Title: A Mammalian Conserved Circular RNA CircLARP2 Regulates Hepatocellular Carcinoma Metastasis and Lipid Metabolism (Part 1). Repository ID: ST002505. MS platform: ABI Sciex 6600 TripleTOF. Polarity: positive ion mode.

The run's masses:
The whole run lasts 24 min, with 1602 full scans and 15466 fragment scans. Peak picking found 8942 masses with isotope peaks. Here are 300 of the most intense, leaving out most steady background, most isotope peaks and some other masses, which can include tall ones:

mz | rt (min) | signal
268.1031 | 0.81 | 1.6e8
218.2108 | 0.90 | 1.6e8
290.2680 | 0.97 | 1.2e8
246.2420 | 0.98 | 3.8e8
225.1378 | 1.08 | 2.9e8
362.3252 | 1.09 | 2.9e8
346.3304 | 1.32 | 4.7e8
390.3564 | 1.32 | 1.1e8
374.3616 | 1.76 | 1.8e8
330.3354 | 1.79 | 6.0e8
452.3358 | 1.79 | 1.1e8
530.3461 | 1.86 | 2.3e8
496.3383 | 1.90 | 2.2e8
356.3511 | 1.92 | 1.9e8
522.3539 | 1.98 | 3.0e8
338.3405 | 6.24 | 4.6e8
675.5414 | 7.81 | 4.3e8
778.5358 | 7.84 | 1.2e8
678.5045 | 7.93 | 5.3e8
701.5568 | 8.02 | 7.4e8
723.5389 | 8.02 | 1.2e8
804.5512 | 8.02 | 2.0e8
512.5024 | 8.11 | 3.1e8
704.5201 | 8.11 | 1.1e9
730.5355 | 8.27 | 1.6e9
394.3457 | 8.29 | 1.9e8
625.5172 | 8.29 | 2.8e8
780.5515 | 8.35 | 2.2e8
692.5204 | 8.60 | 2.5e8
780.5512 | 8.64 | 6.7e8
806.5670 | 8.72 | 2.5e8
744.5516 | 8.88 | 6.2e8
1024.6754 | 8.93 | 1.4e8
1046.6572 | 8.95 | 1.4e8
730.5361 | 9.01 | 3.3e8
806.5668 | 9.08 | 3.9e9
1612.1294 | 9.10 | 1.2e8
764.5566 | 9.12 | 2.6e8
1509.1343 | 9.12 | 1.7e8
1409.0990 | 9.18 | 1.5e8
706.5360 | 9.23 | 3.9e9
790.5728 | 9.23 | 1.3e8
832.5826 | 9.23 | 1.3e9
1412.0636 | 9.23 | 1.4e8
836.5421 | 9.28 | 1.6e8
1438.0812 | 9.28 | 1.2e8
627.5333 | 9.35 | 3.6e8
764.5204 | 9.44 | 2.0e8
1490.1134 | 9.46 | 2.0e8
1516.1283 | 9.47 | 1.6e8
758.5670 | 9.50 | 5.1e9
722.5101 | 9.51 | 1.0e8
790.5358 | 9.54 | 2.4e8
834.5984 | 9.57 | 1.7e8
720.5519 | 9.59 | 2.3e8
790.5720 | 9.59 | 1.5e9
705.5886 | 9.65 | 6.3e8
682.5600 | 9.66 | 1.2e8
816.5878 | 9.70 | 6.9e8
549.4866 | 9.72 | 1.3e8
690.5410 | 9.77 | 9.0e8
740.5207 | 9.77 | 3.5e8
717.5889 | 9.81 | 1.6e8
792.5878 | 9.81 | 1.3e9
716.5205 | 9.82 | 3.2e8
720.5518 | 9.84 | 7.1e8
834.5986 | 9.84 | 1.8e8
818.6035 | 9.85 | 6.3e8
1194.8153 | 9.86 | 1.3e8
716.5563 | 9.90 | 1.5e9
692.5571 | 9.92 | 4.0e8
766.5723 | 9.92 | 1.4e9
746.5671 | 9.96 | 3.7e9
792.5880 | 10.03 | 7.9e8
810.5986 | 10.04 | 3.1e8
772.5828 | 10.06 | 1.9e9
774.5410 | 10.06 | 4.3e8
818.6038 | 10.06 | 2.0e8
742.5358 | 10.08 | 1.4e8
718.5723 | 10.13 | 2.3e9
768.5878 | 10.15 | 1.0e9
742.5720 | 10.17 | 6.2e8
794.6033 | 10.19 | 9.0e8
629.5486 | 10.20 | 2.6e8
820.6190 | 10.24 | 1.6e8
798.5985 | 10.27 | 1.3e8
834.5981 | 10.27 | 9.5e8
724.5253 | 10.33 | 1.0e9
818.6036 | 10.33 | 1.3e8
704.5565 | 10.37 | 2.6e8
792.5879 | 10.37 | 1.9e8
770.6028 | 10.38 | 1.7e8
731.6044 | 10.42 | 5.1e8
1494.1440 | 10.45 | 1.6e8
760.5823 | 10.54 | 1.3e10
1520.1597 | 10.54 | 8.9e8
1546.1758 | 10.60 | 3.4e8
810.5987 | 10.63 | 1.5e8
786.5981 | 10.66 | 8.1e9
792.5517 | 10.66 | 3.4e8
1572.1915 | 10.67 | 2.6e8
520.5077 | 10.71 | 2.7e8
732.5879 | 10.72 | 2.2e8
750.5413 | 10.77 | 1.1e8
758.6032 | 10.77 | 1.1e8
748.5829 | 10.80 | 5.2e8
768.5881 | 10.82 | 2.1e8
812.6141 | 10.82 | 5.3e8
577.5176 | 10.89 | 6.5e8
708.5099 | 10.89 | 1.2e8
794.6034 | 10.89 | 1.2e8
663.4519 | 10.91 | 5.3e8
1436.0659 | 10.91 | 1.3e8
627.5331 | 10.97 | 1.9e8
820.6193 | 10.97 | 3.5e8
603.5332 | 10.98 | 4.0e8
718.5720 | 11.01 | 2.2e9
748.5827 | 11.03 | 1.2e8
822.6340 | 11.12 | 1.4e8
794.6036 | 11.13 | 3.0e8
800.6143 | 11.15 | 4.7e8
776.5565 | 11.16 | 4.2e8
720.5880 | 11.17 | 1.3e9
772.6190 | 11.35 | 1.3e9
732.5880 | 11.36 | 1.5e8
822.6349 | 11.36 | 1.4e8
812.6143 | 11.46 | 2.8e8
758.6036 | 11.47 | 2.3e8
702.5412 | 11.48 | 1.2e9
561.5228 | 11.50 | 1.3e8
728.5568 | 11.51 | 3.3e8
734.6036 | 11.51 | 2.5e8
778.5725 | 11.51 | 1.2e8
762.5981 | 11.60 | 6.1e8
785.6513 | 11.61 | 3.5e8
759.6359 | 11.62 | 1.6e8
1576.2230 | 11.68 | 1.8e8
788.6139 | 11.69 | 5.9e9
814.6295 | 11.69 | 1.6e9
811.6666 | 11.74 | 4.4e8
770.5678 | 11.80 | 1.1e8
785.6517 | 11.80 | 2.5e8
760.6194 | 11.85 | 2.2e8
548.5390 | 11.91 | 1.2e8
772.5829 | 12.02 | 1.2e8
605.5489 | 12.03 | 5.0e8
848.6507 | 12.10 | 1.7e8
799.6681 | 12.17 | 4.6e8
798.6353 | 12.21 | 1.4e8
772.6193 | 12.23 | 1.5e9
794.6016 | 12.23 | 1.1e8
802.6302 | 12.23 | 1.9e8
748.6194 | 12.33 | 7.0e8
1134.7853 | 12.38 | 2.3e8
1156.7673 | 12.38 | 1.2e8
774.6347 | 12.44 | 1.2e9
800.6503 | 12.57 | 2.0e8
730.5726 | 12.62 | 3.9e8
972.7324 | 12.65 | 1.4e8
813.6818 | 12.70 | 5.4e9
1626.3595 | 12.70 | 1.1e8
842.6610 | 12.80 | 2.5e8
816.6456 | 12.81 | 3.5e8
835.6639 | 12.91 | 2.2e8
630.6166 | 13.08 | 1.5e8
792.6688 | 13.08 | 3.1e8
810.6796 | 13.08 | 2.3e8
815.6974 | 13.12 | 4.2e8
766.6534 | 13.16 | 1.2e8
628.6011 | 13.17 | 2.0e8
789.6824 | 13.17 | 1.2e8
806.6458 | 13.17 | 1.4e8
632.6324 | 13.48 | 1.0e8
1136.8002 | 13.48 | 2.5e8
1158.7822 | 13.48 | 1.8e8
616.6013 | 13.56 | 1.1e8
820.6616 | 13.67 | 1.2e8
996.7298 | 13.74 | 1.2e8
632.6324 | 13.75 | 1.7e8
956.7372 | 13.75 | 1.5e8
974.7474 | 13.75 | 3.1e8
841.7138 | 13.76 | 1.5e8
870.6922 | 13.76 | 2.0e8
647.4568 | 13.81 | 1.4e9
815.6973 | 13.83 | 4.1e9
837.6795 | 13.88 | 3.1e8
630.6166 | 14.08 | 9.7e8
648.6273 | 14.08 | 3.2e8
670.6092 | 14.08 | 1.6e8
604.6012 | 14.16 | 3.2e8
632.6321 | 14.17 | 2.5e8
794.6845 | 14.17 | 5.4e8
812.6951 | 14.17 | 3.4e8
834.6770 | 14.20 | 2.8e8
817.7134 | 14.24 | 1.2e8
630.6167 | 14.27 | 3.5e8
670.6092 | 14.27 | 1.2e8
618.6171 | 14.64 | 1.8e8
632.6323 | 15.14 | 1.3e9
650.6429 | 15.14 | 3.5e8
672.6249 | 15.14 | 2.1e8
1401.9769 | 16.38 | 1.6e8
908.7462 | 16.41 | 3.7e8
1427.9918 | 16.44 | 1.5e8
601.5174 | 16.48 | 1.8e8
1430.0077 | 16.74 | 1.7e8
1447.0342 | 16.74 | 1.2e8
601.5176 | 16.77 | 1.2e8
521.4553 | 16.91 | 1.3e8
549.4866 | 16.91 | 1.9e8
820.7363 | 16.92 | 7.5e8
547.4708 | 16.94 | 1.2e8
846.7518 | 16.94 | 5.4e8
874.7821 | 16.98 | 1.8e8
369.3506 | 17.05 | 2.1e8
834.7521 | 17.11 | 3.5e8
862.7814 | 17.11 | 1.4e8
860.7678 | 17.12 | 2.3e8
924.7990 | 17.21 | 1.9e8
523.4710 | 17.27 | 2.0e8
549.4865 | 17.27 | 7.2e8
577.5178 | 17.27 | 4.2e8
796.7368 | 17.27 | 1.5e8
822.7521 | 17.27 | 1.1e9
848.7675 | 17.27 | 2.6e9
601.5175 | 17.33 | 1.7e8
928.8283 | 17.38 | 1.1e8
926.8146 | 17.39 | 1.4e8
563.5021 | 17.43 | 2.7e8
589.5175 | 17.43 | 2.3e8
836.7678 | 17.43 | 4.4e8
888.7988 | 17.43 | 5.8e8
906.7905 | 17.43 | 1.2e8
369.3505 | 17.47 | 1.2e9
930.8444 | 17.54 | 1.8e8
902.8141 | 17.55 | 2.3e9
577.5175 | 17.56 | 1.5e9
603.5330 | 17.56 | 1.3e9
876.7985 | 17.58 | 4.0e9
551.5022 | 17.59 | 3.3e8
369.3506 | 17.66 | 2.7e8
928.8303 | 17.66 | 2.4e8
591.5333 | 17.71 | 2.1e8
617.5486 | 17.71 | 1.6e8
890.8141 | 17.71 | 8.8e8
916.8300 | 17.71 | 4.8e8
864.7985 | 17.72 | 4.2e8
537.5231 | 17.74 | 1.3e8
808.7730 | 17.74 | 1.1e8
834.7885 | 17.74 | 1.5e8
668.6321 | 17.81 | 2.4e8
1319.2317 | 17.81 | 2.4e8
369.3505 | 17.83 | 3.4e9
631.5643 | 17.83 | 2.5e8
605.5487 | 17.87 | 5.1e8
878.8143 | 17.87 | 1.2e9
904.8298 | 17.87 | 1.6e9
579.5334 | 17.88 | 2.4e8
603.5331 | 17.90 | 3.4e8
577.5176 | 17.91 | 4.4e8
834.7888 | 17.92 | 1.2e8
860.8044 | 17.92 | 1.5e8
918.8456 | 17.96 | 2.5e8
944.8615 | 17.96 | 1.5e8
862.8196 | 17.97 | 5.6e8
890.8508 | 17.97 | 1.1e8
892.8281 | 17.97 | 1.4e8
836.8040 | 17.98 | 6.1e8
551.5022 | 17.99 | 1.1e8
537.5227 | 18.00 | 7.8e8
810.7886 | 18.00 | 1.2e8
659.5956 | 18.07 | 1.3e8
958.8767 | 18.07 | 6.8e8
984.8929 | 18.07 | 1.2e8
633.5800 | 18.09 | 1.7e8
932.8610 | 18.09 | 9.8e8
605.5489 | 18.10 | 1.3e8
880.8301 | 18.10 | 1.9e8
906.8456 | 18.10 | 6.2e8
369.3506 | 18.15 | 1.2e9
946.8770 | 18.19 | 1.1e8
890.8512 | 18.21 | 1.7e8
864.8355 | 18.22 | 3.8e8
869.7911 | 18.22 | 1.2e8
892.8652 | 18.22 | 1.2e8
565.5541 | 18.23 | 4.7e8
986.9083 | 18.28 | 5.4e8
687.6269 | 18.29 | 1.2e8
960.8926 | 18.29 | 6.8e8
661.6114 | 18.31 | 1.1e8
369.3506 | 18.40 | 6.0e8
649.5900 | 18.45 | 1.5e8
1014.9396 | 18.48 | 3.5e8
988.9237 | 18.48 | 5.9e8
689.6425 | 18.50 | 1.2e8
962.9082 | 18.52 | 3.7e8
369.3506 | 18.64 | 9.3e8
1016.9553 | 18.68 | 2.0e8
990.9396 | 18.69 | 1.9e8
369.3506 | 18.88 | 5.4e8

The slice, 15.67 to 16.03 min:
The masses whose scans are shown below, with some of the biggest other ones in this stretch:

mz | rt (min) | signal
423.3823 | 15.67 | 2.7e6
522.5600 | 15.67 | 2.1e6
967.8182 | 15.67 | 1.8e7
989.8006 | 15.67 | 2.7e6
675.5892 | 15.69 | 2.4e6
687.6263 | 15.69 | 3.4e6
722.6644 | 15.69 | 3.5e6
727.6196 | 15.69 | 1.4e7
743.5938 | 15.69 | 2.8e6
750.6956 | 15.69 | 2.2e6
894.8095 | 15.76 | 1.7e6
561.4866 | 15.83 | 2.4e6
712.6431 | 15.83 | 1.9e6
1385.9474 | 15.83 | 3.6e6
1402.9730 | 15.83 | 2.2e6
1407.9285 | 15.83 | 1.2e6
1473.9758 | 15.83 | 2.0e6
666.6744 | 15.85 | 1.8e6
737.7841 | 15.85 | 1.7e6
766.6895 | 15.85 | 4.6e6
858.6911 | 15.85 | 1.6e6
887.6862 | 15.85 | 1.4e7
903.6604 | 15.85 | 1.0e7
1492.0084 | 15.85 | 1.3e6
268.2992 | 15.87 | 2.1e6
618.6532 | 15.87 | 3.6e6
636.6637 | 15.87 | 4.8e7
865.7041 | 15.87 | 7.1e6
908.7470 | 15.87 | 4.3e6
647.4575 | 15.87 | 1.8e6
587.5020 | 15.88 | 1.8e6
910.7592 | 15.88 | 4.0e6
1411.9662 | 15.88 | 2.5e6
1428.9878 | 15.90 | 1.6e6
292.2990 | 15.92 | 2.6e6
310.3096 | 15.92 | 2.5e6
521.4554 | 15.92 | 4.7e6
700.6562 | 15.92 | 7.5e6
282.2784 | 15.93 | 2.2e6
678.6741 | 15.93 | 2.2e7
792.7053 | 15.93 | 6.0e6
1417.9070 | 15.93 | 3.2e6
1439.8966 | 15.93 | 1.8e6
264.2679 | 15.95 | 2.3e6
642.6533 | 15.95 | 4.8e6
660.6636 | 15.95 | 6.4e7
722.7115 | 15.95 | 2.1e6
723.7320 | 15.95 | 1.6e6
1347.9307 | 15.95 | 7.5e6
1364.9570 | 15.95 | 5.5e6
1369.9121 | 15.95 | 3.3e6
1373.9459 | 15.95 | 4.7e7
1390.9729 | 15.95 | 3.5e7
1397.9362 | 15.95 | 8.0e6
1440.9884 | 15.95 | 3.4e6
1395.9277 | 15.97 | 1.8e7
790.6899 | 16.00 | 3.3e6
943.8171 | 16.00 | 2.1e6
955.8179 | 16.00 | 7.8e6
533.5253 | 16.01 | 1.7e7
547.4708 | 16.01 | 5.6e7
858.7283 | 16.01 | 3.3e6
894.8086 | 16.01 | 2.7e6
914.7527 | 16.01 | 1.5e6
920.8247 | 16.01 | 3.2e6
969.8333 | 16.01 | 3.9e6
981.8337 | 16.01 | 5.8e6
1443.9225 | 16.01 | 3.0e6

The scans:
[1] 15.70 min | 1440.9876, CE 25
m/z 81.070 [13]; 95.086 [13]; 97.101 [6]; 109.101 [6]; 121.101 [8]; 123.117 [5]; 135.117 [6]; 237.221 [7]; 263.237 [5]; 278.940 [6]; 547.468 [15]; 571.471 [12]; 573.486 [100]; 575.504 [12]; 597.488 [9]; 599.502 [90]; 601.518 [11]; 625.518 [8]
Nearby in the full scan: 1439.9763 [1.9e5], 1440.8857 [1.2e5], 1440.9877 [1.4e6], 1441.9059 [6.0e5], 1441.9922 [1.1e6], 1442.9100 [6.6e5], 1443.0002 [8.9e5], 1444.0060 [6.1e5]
Ion formula probably C79H144NO17P2+. Much of the strong signal is not assigned to this ion.

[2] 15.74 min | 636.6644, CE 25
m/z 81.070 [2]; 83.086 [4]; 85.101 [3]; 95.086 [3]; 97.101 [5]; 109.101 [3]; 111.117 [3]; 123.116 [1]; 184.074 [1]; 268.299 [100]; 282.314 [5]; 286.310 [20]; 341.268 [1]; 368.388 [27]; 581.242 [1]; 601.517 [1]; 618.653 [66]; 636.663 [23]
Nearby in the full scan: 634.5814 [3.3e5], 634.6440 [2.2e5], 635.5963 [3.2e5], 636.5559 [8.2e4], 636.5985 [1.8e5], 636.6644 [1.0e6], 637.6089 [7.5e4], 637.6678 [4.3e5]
[M+H]+ of C42H85NO2; a weak lead is N-[(2S,3R)-3-hydroxyoctadecan-2-yl]tetracosanamide, CCCCCCCCCCCCCCCCCCCCCCCC(=O)NC(C)C(O)CCCCCCCCCCCCCCC or something close to it.
Annotated peaks:
- 97.101: C7H13+
- 268.299: C18H38N+
- 286.310: C18H40NO+
- 368.388: C24H50NO+
- 618.653: C42H84NO+
- 636.663: precursor

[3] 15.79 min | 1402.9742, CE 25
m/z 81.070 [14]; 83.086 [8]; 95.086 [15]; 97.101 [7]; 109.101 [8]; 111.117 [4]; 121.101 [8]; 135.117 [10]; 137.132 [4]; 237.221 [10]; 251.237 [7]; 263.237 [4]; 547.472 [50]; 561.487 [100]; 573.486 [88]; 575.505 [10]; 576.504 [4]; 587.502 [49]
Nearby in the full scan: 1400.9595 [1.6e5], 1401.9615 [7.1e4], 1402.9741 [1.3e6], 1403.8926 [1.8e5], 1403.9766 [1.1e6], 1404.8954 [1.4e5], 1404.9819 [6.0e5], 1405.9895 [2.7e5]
Low-mass fragments fit 135.117 C10H15+, 121.101 C9H13+, 109.101 C8H13+, 97.101 C7H13+, 95.086 C7H11+, 83.086 C6H11+, 81.070 C6H9+.

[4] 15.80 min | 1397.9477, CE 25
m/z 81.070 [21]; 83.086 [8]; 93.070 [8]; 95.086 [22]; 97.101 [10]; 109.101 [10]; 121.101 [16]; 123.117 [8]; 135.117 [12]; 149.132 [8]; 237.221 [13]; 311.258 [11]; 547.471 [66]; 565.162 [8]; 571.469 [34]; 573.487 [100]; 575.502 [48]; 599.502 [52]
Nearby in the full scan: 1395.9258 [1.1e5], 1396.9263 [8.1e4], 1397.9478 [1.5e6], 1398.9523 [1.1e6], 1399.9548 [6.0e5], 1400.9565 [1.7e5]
Composition C77H139O17P2+; not identified further. This scan alone may not settle the call. Much of the strong signal is not assigned to this ion.

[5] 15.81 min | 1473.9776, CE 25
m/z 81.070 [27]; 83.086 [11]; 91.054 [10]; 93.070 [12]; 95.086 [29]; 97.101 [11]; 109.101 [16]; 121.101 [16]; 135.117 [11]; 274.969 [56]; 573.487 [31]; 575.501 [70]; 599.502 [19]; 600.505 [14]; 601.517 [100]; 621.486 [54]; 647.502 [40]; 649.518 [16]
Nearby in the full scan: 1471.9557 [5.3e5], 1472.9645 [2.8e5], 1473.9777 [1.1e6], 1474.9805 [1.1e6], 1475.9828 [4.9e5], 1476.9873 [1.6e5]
Low-mass fragments fit 135.117 C10H15+, 121.101 C9H13+, 109.101 C8H13+, 97.101 C7H13+, 95.086 C7H11+, 93.070 C7H9+, 91.054 C7H7+, 83.086 C6H11+, 81.070 C6H9+.

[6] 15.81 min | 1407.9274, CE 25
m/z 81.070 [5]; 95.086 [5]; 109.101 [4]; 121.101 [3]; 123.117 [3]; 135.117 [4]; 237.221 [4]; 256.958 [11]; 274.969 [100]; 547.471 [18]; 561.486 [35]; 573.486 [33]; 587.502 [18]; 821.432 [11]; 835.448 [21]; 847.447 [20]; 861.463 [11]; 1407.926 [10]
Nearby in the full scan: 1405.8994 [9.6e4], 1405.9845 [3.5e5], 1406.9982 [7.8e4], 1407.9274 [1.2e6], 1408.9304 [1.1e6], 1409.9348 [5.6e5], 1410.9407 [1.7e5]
Low-mass fragments fit 95.086 C7H11+, 81.070 C6H9+.

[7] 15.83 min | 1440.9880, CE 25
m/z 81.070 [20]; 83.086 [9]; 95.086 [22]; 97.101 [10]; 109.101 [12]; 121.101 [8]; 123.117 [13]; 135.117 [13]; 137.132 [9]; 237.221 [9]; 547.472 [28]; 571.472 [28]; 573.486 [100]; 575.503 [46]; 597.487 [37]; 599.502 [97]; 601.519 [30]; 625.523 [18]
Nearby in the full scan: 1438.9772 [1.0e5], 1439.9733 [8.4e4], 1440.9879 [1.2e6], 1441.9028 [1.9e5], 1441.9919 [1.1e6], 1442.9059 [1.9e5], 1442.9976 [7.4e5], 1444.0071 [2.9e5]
Ion formula probably C79H144NO17P2+. Much of the strong signal is not assigned to this ion.

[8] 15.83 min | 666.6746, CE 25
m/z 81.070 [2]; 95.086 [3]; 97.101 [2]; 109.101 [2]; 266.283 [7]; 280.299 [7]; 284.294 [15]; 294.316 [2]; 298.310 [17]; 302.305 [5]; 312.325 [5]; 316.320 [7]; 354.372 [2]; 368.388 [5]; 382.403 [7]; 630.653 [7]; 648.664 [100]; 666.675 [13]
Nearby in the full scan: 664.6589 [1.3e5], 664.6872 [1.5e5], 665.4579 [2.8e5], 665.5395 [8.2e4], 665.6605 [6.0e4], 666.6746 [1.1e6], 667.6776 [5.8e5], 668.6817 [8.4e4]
A weak lead: Cer 43:0;O2, C43H87NO3, [M+H]+.
Annotated peaks:
- 266.283: C18H36N+
- 280.299: C19H38N+
- 284.294: C18H38NO+
- 298.310: C19H40NO+
- 302.305: C18H40NO2+
- 316.320: C19H42NO2+
- 368.388: C24H50NO+
- 648.664: C43H86NO2+
- 666.675: precursor

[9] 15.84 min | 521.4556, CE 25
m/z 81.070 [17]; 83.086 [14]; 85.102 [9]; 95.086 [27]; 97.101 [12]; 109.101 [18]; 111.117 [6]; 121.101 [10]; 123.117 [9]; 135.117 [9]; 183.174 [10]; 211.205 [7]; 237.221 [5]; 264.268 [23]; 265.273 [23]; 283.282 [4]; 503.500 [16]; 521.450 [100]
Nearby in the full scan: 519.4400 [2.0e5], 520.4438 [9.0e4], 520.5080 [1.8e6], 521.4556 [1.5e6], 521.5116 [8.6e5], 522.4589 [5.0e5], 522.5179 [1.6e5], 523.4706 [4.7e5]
Low-mass fragments fit 135.117 C10H15+, 123.117 C9H15+, 121.101 C9H13+, 111.117 C8H15+, 109.101 C8H13+, 97.101 C7H13+, 95.086 C7H11+, 85.102 C6H13+, 83.086 C6H11+, 81.070 C6H9+.

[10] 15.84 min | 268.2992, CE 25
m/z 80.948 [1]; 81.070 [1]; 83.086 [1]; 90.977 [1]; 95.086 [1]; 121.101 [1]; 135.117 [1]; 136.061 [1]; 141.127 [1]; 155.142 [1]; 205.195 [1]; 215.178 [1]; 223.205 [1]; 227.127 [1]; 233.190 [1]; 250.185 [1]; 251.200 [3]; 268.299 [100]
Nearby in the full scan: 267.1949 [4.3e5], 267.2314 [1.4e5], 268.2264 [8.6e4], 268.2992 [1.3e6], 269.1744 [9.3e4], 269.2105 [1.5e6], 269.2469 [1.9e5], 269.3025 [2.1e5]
Elutes with scan 2, whose fragments include this mass, so it may be a piece broken off in the ion source. Going by this scan only: Low-mass fragments fit 83.086 C6H11+.

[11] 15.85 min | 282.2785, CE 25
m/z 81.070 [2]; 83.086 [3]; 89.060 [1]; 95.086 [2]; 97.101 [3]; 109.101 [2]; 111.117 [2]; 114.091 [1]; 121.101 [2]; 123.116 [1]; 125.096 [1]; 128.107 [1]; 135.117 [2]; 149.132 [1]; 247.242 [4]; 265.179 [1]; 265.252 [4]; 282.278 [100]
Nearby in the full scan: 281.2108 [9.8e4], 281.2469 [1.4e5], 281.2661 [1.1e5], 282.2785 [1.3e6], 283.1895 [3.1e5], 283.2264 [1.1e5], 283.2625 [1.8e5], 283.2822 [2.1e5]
Composition C18H36NO+; not identified further. Likely class: Fatty Acyls.
Annotated peaks:
- 81.070: C6H9+
- 83.086: C6H11+
- 95.086: C7H11+
- 97.101: C7H13+
- 109.101: C8H13+
- 111.117: C8H15+
- 114.091: C6H12NO+
- 121.101: C9H13+
- 123.116: C9H15+
- 125.096: C8H13O+
- 128.107: C7H14NO+
- 135.117: C10H15+
- 149.132: C11H17+
- 247.242: C18H31+
- 265.252: C18H33O+
- 282.278: precursor

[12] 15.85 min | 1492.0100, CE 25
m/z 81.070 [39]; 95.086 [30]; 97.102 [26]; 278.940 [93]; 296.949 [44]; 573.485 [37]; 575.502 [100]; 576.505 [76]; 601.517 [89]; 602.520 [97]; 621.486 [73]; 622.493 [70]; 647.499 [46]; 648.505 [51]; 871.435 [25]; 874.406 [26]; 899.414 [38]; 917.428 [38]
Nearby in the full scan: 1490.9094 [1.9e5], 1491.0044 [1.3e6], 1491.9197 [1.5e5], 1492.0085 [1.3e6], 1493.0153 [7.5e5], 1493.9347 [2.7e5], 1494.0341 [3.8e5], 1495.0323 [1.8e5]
Low-mass fragments fit 97.102 C7H13+, 95.086 C7H11+, 81.070 C6H9+.

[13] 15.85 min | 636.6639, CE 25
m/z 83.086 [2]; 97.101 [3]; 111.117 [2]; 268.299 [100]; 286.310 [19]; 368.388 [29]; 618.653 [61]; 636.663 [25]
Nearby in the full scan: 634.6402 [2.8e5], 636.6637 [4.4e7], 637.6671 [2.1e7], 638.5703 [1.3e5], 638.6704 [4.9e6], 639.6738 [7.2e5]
[M+H]+ of C42H85NO2; a weak lead is N-[(2S,3R)-3-hydroxyoctadecan-2-yl]tetracosanamide, CCCCCCCCCCCCCCCCCCCCCCCC(=O)NC(C)C(O)CCCCCCCCCCCCCCC or something close to it.
Annotated peaks:
- 268.299: C18H38N+
- 286.310: C18H40NO+
- 368.388: C24H50NO+
- 618.653: C42H84NO+
- 636.663: precursor

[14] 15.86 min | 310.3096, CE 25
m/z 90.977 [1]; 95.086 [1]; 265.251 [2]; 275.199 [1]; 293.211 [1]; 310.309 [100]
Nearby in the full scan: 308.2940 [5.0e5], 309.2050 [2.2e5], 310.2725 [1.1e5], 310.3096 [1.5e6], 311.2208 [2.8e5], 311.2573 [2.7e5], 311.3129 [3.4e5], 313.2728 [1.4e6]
Ion formula probably C20H40NO+. This scan alone may not settle the call.

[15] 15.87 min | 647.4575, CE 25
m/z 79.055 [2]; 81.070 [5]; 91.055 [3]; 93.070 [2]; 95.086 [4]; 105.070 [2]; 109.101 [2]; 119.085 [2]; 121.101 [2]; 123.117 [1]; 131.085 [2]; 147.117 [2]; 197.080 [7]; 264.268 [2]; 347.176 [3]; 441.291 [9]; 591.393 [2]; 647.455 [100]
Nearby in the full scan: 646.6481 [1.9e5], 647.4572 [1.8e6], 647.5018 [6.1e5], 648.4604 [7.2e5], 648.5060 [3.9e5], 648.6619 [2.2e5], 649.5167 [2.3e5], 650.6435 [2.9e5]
Likely formula C42H63O3P ([M+H]+, ion C42H64O3P+). This scan alone may not settle the call.
Chance of each structure for C42H63O3P [M+H]+:
- Irgafos 168, CC(C)(C)c1ccc(OP(Oc2ccc(C(C)(C)C)cc2C(C)(C)C)Oc2ccc(C(C)(C)C)cc2C(C)(C)C)c(C(C)(C)C)c1: 0.27
- tris(3,5-ditert-butylphenyl) phosphite, CC(C)(C)c1cc(OP(Oc2cc(C(C)(C)C)cc(C(C)(C)C)c2)Oc2cc(C(C)(C)C)cc(C(C)(C)C)c2)cc(C(C)(C)C)c1: 0.03
- other: 0.70
Annotated peaks:
- 79.055: C6H7+
- 81.070: C6H9+
- 91.055: C7H7+
- 93.070: C7H9+
- 95.086: C7H11+
- 105.070: C8H9+
- 109.101: C8H13+
- 119.085: C9H11+
- 121.101: C9H13+
- 123.117: C9H15+
- 131.085: C10H11+
- 147.117: C11H15+
- 347.176: C20H28O3P+
- 647.455: precursor

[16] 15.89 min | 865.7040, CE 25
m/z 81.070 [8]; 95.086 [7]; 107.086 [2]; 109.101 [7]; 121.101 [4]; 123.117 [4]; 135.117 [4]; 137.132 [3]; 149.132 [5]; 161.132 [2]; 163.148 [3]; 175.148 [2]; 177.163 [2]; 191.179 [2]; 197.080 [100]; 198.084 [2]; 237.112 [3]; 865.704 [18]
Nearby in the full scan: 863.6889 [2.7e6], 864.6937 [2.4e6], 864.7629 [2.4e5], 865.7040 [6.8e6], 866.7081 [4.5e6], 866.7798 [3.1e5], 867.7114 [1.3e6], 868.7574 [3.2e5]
Ion formula probably C59H93O4+. This ion alone may not settle the call.
Annotated peaks:
- 81.070: C6H9+
- 95.086: C7H11+
- 109.101: C8H13+
- 123.117: C9H15+
- 149.132: C11H17+
- 197.080: C10H13O4+
- 865.704: precursor

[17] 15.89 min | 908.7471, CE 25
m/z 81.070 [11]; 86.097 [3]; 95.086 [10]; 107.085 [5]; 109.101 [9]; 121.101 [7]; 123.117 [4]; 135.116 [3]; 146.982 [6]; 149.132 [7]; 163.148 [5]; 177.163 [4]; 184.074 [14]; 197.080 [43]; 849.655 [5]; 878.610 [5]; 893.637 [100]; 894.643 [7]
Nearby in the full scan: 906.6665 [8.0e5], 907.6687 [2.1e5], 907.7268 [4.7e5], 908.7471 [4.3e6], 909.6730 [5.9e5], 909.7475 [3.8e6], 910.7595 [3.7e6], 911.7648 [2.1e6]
Low-mass fragments fit 149.132 C11H17+, 121.101 C9H13+, 109.101 C8H13+, 107.085 C8H11+, 95.086 C7H11+, 81.070 C6H9+.

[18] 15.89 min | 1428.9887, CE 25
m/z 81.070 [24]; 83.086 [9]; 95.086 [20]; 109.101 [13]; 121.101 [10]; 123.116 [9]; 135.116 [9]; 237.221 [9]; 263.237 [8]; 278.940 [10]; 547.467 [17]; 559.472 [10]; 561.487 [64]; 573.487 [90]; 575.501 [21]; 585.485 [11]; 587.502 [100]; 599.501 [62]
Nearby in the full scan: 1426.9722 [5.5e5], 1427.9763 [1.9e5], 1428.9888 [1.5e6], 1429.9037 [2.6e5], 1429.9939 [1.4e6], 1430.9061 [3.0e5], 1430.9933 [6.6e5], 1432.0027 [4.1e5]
Low-mass fragments fit 123.116 C9H15+, 121.101 C9H13+, 109.101 C8H13+, 95.086 C7H11+, 83.086 C6H11+, 81.070 C6H9+.

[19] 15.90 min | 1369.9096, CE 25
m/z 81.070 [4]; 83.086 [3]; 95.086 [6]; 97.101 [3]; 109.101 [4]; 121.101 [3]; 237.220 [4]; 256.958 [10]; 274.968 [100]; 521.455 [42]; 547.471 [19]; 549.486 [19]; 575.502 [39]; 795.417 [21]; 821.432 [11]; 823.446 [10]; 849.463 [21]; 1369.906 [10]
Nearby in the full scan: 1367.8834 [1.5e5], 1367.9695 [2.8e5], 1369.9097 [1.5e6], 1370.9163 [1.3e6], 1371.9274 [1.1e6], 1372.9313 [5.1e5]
Ion formula probably C73H136NaO17P2+. Much of the strong signal is not assigned to this ion.

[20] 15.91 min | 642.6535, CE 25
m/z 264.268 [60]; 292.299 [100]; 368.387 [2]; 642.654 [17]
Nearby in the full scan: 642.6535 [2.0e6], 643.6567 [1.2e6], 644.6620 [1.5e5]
Composition C44H84NO+; not identified further. This ion alone may not settle the call.

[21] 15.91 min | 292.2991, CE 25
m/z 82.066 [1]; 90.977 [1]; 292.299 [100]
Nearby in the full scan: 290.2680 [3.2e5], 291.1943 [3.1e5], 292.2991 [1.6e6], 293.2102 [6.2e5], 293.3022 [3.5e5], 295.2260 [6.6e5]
Ion formula probably C20H38N+.
Annotated peaks:
- 82.066: C5H8N+
- 292.299: precursor

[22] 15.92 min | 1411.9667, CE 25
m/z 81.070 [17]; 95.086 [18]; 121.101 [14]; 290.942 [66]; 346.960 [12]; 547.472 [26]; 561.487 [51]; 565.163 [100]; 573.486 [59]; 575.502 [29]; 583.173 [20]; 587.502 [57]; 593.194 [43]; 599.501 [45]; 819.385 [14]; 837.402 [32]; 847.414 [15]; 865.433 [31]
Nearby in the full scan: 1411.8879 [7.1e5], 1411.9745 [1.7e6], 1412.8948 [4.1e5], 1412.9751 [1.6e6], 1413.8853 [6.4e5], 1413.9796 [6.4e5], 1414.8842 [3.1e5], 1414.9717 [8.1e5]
Low-mass fragments fit 121.101 C9H13+, 95.086 C7H11+, 81.070 C6H9+.

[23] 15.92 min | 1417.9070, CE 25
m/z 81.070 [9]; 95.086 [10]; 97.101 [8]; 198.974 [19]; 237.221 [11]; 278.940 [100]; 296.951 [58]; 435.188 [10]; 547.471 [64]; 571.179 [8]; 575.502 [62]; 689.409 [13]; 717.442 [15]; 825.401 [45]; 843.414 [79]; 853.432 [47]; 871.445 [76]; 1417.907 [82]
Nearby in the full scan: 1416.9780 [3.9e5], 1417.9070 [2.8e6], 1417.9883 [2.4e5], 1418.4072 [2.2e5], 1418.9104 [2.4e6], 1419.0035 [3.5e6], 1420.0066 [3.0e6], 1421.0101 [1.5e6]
Ion formula probably C77H136NaO17P2+. Much of the strong signal is not assigned to this ion.

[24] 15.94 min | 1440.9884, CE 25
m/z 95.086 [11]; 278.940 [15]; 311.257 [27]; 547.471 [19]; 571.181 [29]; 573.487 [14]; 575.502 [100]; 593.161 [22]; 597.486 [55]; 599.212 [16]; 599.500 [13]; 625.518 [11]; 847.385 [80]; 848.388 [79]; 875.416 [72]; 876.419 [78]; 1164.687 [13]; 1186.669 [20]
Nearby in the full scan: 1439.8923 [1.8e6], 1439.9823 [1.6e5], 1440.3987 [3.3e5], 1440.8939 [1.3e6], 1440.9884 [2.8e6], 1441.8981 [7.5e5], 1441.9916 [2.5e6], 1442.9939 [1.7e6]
Ion formula probably C79H144NO17P2+. This scan alone may not settle the call. Much of the strong signal is not assigned to this ion.

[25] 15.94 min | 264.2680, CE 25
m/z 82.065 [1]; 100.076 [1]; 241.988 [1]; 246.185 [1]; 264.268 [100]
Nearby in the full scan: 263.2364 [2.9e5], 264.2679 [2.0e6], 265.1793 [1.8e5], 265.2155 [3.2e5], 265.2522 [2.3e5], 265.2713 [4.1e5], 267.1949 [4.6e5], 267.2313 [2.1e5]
Appears at about the same time as scan 20, which has this ion among its fragments, so it may be a piece formed before the scan. Without that clue: Composition C18H34N+; not identified further. This scan alone may not settle the call.

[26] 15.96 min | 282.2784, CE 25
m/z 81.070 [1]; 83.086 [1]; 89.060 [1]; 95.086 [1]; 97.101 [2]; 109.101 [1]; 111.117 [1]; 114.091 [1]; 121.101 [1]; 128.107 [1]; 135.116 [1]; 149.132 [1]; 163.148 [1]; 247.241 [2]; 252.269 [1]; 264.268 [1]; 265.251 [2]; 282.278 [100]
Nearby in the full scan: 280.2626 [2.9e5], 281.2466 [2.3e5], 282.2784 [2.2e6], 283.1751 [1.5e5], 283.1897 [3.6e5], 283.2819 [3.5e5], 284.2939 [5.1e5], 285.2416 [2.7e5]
Composition C18H36NO+; not identified further. Likely class: Fatty Acyls.
Annotated peaks:
- 81.070: C6H9+
- 83.086: C6H11+
- 95.086: C7H11+
- 97.101: C7H13+
- 109.101: C8H13+
- 111.117: C8H15+
- 114.091: C6H12NO+
- 121.101: C9H13+
- 128.107: C7H14NO+
- 135.116: C10H15+
- 149.132: C11H17+
- 247.241: C18H31+
- 252.269: C17H34N+
- 264.268: C18H34N+
- 282.278: precursor

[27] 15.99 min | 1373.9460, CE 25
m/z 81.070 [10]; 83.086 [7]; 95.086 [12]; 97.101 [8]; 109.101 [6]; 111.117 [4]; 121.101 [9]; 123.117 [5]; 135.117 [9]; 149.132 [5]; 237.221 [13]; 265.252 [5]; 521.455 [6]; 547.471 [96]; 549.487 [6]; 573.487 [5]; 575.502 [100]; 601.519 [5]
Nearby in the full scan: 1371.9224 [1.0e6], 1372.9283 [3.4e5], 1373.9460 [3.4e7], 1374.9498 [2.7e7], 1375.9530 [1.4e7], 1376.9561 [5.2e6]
Composition C75H139O17P2+; not identified further. Much of the strong signal is not assigned to this ion.

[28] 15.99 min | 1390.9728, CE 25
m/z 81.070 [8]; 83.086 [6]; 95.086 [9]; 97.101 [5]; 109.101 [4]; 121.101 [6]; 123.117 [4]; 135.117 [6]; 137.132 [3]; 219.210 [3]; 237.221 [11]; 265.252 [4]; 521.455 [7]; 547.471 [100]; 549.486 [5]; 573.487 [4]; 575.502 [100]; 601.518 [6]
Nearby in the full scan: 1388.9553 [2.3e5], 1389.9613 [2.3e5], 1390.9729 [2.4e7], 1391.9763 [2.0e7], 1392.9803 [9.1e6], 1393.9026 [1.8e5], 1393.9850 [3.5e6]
Elutes with scan 27, and together they fit one molecule, C75H138O17P2, as [M+H]+ there and [M+NH4]+ here. That would make the ion C75H142NO17P2+.

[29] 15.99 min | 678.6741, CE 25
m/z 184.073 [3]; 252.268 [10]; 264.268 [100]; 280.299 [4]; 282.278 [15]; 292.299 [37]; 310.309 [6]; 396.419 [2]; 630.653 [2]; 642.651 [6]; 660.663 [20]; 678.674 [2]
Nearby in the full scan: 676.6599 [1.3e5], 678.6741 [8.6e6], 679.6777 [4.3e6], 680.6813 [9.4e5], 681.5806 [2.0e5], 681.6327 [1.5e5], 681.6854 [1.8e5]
ceramide; Cer 44:1;O2; C44H87NO3; [M+H]+.
Annotated peaks:
- 252.268: C17H34N+
- 264.268: C18H34N+
- 292.299: C20H38N+
- 660.663: C44H86NO2+
- 678.674: precursor

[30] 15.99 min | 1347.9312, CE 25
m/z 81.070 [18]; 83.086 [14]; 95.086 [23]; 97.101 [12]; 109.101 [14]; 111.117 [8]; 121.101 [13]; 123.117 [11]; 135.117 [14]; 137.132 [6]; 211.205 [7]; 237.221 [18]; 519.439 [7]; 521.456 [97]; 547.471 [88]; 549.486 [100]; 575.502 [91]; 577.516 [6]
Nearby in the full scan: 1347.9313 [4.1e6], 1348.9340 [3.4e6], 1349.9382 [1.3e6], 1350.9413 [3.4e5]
Appears at about the same time as scan 19, and the two masses fit one molecule, C73H136O17P2, as [M+Na]+ there and [M+H]+ here. That would make the ion C73H137O17P2+.

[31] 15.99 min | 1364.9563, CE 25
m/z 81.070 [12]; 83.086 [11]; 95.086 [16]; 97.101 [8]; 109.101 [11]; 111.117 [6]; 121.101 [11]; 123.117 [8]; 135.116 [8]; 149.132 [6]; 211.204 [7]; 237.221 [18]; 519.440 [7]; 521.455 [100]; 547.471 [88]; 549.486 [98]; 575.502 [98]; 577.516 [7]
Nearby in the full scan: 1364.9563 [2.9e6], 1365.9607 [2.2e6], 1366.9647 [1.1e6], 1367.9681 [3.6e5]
Appears at about the same time as scan 19, and the two masses fit one molecule, C73H136O17P2, as [M+Na]+ there and [M+NH4]+ here. The ion is then C73H140NO17P2+.

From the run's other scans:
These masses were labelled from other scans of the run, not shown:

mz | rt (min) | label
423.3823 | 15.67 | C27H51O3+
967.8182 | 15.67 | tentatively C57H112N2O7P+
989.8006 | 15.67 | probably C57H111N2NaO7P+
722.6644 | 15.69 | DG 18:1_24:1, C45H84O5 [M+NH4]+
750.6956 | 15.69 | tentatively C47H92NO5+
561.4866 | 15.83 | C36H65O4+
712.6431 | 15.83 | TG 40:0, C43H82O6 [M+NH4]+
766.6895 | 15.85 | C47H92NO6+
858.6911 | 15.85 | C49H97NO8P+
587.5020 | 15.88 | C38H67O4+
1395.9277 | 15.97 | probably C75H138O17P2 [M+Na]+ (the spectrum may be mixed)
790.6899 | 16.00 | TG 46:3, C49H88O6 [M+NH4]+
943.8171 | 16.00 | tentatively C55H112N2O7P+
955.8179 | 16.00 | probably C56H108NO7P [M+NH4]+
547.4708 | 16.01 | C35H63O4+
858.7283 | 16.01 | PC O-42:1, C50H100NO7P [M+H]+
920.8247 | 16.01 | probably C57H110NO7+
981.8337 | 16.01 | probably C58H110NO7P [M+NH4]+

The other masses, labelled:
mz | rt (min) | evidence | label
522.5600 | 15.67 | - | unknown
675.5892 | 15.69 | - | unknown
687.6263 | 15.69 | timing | probably [M+H-H2O]+ of the molecule that gives 722.6644 (DG 18:1_24:1)
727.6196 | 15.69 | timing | probably [M+Na]+ of the molecule that gives 722.6644 (DG 18:1_24:1)
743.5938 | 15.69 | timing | probably [M+K]+ of the molecule that gives 722.6644 (DG 18:1_24:1)
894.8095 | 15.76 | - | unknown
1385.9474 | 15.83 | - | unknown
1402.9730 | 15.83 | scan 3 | unknown
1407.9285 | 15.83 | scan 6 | unknown
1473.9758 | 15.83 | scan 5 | unknown
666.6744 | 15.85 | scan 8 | tentatively Cer 43:0;O2, C43H87NO3 [M+H]+
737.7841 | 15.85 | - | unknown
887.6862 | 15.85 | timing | probably [M+Na]+ of the molecule that gives 865.7041 (tentatively C59H92O4)
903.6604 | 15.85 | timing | probably [M+K]+ of the molecule that gives 865.7041 (tentatively C59H92O4)
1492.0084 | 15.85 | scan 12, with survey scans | probably an isotope peak of 1491.0034
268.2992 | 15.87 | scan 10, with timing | probably an in-source fragment of the molecule that gives 636.6637 (C42H85NO2)
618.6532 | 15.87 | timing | probably [M+H-H2O]+ of the molecule that gives 636.6637 (C42H85NO2)
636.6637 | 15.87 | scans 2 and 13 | tentatively N-[(2S,3R)-3-hydroxyoctadecan-2-yl]tetracosanamide or an isomer, C42H85NO2 [M+H]+
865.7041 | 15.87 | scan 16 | tentatively C59H93O4+, which with 887.6862 and 903.6604 fits [M+H]+ of C59H92O4
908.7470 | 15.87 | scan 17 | unknown
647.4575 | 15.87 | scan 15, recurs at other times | probably C42H63O3P [M+H]+ (perhaps background, or a peak's tail)
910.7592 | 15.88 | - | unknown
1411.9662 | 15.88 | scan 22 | unknown
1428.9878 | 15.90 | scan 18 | unknown
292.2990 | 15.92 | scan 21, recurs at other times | tentatively C20H38N+ (perhaps background, or a peak's tail)
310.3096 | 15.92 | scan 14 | tentatively C20H40NO+
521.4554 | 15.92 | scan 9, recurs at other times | unknown (perhaps background, or a peak's tail)
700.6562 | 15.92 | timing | probably [M+Na]+ of the molecule that gives 678.6741 (Cer 44:1;O2)
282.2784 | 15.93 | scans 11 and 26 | C18H36NO+
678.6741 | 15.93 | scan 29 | Cer 44:1;O2, C44H87NO3 [M+H]+
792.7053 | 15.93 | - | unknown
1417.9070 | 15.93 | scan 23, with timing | tentatively C77H136NaO17P2+ (the spectrum may be mixed), though it may just be [M+2Na-H]+ of the molecule that gives 1395.9277 (C75H138O17P2)
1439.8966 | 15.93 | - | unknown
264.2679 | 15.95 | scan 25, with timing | C18H34N+, probably an in-source fragment of the molecule that gives 678.6741 (Cer 44:1;O2)
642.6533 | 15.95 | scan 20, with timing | probably [M+H-2H2O]+ of the molecule that gives 678.6741 (Cer 44:1;O2)
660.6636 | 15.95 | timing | probably [M+H-H2O]+ of the molecule that gives 678.6741 (Cer 44:1;O2)
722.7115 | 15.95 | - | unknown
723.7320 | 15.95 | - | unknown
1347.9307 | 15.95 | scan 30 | tentatively C73H137O17P2+ (the spectrum may be mixed), which with 1369.9121 and 1364.9570 fits [M+H]+ of C73H136O17P2
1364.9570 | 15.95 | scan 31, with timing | probably [M+NH4]+ of the molecule that gives 1347.9307 (tentatively C73H136O17P2)
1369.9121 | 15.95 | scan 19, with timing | probably [M+Na]+ of the molecule that gives 1347.9307 (tentatively C73H136O17P2)
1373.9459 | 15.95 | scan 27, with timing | probably [M+H]+ of the molecule that gives 1395.9277 (C75H138O17P2)
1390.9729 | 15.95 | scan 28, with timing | probably [M+NH4]+ of the molecule that gives 1395.9277 (C75H138O17P2)
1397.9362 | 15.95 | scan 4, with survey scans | probably an isotope peak of 1395.9277, and not the ion that its scan alone suggests
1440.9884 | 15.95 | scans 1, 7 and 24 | tentatively C79H144NO17P2+ (the spectrum may be mixed)
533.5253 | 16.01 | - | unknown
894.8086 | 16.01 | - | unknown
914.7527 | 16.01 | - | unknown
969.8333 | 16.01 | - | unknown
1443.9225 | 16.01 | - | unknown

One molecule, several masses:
- At 15.69 min, 4 masses probably come from one molecule, DG 18:1_24:1 (C45H84O5): 722.6644 [M+NH4]+, 727.6196 [M+Na]+, 743.5938 [M+K]+ and 687.6263 [M+H-H2O]+.
- At 15.87 min, 3 masses probably come from one molecule, tentatively N-[(2S,3R)-3-hydroxyoctadecan-2-yl]tetracosanamide or an isomer (C42H85NO2): 636.6637 [M+H]+, 618.6532 [M+H-H2O]+ and 268.2992 fragment.
- At 15.87 min, 3 masses probably come from one molecule, C59H92O4: 865.7041 [M+H]+, 887.6862 [M+Na]+ and 903.6604 [M+K]+.
- At 15.93 min, 5 masses probably come from one molecule, Cer 44:1;O2 (C44H87NO3): 678.6741 [M+H]+, 700.6562 [M+Na]+, 660.6636 [M+H-H2O]+, 642.6533 [M+H-2H2O]+ and 264.2679 fragment.
- At 15.95 min, 3 masses probably come from one molecule, C73H136O17P2: 1347.9307 [M+H]+, 1369.9121 [M+Na]+ and 1364.9570 [M+NH4]+.
- At 15.97 min, 3 masses probably come from one molecule, C75H138O17P2: 1395.9277 [M+Na]+, 1373.9459 [M+H]+ and 1390.9729 [M+NH4]+.